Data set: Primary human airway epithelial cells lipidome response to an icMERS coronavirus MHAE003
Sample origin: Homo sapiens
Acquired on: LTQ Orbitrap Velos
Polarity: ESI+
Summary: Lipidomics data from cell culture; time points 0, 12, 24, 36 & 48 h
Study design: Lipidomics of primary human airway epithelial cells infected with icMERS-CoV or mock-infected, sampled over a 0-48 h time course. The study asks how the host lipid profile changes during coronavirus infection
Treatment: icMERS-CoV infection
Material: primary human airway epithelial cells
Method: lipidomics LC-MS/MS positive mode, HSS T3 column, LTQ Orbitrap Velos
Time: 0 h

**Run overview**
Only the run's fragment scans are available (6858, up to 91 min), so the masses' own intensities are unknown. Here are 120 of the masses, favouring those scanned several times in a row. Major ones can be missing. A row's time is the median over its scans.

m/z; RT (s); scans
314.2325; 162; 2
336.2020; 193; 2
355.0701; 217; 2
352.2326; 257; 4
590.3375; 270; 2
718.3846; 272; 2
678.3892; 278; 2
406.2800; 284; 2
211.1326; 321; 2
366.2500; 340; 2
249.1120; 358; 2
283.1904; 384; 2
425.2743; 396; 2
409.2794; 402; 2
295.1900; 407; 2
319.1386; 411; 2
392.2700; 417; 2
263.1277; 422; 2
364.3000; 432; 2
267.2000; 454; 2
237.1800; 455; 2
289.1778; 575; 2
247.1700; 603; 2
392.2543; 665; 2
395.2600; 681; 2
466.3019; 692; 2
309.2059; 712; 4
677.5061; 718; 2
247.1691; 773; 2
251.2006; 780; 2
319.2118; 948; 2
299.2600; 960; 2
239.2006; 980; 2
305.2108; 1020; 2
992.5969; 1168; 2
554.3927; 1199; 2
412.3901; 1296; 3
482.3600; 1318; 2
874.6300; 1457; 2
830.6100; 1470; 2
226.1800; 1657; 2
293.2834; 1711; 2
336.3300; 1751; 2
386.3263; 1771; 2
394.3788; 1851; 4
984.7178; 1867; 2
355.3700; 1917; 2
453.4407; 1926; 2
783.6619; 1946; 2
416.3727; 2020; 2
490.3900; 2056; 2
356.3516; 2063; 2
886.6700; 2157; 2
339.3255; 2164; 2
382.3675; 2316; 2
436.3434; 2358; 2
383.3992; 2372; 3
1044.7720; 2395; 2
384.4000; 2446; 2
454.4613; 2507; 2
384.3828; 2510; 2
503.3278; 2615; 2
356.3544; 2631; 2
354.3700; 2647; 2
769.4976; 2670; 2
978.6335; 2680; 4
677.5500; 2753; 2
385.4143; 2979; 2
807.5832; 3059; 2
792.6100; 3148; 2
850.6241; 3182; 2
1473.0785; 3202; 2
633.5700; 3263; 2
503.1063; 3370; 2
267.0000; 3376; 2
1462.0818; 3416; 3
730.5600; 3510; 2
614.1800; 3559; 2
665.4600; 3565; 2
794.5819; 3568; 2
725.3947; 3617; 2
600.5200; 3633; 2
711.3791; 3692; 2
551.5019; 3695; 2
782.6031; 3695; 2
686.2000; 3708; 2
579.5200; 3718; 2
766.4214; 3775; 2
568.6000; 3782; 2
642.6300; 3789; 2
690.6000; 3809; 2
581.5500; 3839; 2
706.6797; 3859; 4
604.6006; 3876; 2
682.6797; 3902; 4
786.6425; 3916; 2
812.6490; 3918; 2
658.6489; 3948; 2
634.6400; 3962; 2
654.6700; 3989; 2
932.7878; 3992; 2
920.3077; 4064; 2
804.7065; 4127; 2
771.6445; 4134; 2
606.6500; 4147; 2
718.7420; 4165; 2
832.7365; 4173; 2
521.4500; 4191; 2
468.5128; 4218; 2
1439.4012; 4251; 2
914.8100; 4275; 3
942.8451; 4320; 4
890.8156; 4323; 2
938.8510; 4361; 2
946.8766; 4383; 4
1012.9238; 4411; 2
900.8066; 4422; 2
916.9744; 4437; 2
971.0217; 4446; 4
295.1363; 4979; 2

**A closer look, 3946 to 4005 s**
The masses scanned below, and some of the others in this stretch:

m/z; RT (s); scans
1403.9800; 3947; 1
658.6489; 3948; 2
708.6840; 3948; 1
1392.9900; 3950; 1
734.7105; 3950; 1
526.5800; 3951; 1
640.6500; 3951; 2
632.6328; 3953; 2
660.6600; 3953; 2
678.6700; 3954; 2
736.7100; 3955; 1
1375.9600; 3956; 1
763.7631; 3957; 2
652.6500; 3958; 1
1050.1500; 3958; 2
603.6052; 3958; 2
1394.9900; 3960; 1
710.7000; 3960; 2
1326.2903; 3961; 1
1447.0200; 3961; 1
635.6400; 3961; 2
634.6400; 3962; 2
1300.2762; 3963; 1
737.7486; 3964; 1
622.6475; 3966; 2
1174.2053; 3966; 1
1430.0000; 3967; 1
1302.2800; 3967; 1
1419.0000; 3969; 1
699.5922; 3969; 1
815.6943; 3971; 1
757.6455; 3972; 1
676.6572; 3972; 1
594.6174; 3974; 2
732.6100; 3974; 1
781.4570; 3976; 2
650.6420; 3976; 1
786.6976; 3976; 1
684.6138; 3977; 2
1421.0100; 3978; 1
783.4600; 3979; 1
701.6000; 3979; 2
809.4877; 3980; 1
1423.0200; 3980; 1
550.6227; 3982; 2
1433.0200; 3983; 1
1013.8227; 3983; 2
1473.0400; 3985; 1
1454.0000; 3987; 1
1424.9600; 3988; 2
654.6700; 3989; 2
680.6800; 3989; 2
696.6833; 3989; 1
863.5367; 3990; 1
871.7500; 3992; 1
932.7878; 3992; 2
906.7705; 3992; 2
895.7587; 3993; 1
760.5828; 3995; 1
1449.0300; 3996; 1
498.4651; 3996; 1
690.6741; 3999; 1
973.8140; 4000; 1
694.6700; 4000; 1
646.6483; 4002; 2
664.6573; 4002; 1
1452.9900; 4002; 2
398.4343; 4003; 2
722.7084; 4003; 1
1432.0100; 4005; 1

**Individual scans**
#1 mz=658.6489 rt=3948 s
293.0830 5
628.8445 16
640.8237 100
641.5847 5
Composition C44H84NO2+; not identified further. A better scan would help confirm this. Some main peaks are unassigned, so the spectrum may be mixed.

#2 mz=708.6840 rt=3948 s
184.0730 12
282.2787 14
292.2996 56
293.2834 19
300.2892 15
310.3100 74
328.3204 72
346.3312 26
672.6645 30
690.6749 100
C45H90NO4+; most likely C45H89NO4 as [M+H]+. No structure assigned.
Annotated peaks:
- 690.6749 C45H88NO3+ loss of H2O
- 672.6645 C45H86NO2+ loss of 2 H2O
- 346.3312 C20H44NO3+
- 328.3204 C20H42NO2+
- 310.3100 C20H40NO+
- 300.2892 C18H38NO2+
- 293.2834 C20H37O+
- 292.2996 C20H38N+
- 282.2787 C18H36NO+

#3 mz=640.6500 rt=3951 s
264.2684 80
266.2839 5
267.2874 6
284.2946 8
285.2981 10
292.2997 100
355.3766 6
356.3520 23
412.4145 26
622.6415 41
Tentatively the lipid Cer 41:0;O2 (C41H83NO3, [M+H]+). The selected precursor is its M+2 isotope peak.

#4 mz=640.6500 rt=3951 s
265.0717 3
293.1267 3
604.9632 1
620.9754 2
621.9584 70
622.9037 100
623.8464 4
Likely inorganic or metal-containing ion.

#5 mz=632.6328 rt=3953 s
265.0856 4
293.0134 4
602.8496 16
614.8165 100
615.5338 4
Composition C42H82NO2+; not identified further. A better scan would help confirm this. Some main peaks are unassigned, so the spectrum may be mixed.

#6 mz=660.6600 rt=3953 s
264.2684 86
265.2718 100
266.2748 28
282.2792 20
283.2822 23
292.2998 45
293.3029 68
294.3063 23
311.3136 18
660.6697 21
No annotation.

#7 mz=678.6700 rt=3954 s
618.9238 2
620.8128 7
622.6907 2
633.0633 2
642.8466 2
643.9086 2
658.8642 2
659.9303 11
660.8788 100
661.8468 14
Likely inorganic or metal-containing ion.

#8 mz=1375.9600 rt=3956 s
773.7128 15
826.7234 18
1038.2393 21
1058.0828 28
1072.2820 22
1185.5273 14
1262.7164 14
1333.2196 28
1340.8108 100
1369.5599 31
Best ion formula, uncertain: C73H142NaO17P2+. Some main peaks are unassigned, so the spectrum may be mixed.

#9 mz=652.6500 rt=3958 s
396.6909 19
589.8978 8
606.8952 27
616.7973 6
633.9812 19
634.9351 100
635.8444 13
Likely inorganic or metal-containing ion.

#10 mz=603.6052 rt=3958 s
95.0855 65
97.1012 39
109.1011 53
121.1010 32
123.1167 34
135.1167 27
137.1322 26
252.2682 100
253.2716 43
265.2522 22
Low-mass fragments fit 137.1322 C10H17+, 135.1167 C10H15+, 123.1167 C9H15+, 121.1010 C9H13+, 109.1011 C8H13+, 97.1012 C7H13+, 95.0855 C7H11+.

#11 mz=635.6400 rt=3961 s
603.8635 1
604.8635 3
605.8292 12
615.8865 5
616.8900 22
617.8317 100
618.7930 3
Likely inorganic or metal-containing ion.

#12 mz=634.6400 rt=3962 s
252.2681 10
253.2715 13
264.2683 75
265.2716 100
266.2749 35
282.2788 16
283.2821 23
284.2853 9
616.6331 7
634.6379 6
Best ion formula, uncertain: C42H82NO2+. The selected precursor is its M+2 isotope peak.

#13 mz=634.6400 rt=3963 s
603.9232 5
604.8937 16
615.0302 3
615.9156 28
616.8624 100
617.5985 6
Likely inorganic or metal-containing ion.

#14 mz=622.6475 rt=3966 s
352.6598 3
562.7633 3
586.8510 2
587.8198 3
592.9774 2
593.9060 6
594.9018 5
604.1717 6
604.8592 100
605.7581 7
Best ion formula, uncertain: C41H84NO2+. A better scan would help confirm this.

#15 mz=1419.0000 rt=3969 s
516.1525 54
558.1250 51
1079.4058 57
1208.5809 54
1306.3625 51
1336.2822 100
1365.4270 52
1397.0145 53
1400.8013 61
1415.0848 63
Best ion formula, uncertain: C77H146NO17P2+. Another ion of the same compound would help confirm this. Some main peaks are unassigned, so the spectrum may be mixed.

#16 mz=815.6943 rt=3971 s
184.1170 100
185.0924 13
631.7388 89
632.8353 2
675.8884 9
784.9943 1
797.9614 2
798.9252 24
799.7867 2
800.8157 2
Best ion formula, uncertain: C47H96N2O6P+. A better scan would help confirm this. Some main peaks are unassigned, so the spectrum may be mixed.

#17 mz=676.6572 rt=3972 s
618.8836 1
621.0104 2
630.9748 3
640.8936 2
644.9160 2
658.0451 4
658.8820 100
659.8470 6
Best ion formula, uncertain: C44H86NO3+. A better scan would help confirm this. Some main peaks are unassigned, so the spectrum may be mixed.

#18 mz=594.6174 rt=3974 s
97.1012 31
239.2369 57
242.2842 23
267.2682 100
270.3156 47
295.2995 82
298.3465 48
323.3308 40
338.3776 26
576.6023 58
C39H80NO2+; most likely C39H79NO2 as [M+H]+. No structure assigned. A better scan would help confirm this.
Annotated peaks:
- 338.3776 C23H48N+
- 323.3308 C22H43O+
- 298.3465 C20H44N+
- 295.2995 C20H39O+
- 270.3156 C18H40N+
- 267.2682 C18H35O+
- 242.2842 C16H36N+
- 239.2369 C16H31O+
- 97.1012 C7H13+

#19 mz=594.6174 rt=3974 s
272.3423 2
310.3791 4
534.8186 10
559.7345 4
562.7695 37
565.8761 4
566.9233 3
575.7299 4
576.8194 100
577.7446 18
Likely inorganic or metal-containing ion.

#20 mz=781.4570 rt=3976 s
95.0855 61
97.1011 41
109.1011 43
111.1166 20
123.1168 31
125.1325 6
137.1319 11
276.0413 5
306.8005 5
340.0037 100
Low-mass fragments fit 137.1319 C10H17+, 125.1325 C9H17+, 123.1168 C9H15+, 111.1166 C8H15+, 109.1011 C8H13+, 97.1011 C7H13+, 95.0855 C7H11+.

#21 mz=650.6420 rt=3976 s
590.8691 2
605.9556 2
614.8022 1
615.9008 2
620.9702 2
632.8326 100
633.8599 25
Best ion formula, uncertain: C42H84NO3+. A better scan would help confirm this.

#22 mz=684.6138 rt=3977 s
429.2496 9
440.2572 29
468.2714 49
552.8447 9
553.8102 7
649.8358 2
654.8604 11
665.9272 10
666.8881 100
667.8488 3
Composition C41H82NO6+; not identified further. A better scan would help confirm this. Some main peaks are unassigned, so the spectrum may be mixed.

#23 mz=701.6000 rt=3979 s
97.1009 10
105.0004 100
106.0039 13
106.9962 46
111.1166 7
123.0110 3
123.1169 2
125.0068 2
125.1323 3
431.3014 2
Low-mass fragments fit 111.1166 C8H15+, 97.1009 C7H13+.

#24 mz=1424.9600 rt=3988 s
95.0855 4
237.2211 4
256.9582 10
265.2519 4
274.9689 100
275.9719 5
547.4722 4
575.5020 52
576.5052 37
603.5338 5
Best ion formula, uncertain: C77H142NaO17P2+. The selected precursor is its M+1 isotope peak.

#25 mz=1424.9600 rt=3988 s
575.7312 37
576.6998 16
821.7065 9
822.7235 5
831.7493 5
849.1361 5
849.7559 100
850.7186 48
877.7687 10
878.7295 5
Best ion formula, uncertain: C77H142NaO17P2+. The selected precursor is its M+1 isotope peak.

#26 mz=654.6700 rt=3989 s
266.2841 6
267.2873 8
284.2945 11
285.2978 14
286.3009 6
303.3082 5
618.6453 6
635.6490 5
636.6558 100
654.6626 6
Likely inorganic or metal-containing ion. A better scan would help confirm this.

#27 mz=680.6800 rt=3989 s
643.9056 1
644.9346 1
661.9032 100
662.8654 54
Likely inorganic or metal-containing ion.

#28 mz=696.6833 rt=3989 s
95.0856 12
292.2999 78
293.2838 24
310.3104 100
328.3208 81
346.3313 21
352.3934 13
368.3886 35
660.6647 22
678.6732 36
Tentatively the lipid Cer 44:0;O3 (C44H89NO4, [M+H]+).
Annotated peaks:
- 678.6732 C44H88NO3+ loss of H2O
- 660.6647 C44H86NO2+ loss of 2 H2O
- 368.3886 C24H50NO+
- 352.3934 C24H50N+
- 346.3313 C20H44NO3+
- 328.3208 C20H42NO2+
- 310.3104 C20H40NO+
- 293.2838 C20H37O+
- 292.2999 C20H38N+
- 95.0856 C7H11+

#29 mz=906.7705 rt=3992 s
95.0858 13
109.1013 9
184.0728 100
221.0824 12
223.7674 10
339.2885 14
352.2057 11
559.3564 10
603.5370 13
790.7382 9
Likely siloxane background ion. A better scan would help confirm this.

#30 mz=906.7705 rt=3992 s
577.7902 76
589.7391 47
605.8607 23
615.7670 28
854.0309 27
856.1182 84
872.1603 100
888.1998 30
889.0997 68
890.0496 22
Likely siloxane background ion. A better scan would help confirm this.

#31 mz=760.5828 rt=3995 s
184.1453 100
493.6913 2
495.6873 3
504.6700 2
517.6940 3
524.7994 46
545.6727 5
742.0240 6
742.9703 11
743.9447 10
Best ion formula, uncertain: C42H83NO8P+. Likely class: Glycerophospholipids.

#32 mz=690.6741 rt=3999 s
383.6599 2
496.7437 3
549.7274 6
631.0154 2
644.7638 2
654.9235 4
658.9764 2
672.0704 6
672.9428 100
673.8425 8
Likely inorganic or metal-containing ion.

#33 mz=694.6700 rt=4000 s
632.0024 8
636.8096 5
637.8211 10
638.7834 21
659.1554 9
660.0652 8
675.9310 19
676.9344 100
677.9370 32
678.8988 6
Likely inorganic or metal-containing ion.

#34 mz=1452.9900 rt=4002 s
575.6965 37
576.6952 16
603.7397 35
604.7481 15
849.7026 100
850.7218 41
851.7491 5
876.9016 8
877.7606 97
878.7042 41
Best ion formula, uncertain: C79H146NaO17P2+. The selected precursor is its M+1 isotope peak.

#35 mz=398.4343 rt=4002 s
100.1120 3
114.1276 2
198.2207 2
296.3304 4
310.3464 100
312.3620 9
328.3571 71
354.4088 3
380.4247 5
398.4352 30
Composition C26H56NO+; not identified further. A better scan would help confirm this.
Annotated peaks:
- 398.4352 C26H56NO+ (precursor)
- 380.4247 C26H54N+ loss of H2O
- 328.3571 C21H46NO+ loss of C5H10
- 312.3620 C21H46N+ loss of C5H10O
- 310.3464 C21H44N+ loss of C5H12O

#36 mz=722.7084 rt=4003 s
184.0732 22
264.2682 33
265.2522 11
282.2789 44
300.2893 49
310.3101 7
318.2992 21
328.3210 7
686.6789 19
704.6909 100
No annotation.

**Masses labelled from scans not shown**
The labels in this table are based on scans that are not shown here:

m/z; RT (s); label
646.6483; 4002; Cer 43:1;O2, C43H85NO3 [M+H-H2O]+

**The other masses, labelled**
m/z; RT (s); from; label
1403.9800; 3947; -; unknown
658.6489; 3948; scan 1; probably C44H84NO2+ (the spectrum may be mixed)
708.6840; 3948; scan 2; probably C45H89NO4 [M+H]+
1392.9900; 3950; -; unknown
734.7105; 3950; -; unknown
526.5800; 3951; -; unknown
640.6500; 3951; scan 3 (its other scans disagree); perhaps an isotope peak of C41H84NO3+
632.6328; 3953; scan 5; probably C42H82NO2+ (the spectrum may be mixed)
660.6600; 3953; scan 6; unknown
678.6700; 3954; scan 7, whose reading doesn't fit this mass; unknown
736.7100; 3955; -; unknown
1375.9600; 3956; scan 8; tentatively C73H142NaO17P2+ (the spectrum may be mixed)
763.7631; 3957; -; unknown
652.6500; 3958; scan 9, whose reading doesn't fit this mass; unknown
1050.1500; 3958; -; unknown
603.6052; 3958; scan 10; unknown
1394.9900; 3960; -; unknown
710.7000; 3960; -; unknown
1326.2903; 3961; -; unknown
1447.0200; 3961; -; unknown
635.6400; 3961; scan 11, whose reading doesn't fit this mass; unknown
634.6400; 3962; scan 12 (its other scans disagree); perhaps an isotope peak of C42H82NO2+
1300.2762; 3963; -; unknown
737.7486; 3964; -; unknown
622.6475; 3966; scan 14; tentatively C41H84NO2+
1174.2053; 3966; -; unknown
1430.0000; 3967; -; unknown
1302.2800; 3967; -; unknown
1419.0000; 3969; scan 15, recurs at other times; tentatively C77H146NO17P2+ (the spectrum may be mixed) (perhaps background, or a peak's tail)
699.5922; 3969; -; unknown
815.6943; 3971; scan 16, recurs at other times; tentatively C47H96N2O6P+ (the spectrum may be mixed) (perhaps background, or a peak's tail)
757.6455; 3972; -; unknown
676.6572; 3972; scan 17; tentatively C44H86NO3+ (the spectrum may be mixed)
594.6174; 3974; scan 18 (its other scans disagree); probably C39H79NO2 [M+H]+
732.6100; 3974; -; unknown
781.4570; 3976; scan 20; unknown
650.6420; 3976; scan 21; tentatively C42H84NO3+
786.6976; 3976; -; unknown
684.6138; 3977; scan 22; probably C41H82NO6+ (the spectrum may be mixed)
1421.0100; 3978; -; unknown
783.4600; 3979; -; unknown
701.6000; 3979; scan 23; unknown
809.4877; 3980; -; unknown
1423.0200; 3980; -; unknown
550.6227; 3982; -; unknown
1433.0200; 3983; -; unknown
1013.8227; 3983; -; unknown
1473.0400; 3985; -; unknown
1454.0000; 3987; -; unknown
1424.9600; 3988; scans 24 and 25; perhaps an isotope peak of C77H142NaO17P2+
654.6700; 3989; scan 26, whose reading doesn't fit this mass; unknown
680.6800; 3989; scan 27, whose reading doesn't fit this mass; unknown
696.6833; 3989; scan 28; tentatively Cer 44:0;O3, C44H89NO4 [M+H]+
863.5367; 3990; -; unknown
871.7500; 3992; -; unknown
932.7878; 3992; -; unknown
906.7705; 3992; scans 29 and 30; probably a siloxane background ion
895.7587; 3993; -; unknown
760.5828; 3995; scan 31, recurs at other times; tentatively C42H83NO8P+ (perhaps background, or a peak's tail)
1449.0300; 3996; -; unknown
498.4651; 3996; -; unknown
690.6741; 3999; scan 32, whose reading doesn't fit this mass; unknown
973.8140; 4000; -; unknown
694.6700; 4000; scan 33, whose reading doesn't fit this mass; unknown
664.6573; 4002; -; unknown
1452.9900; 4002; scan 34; perhaps an isotope peak of C79H146NaO17P2+
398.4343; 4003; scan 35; probably C26H56NO+
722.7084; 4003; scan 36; unknown
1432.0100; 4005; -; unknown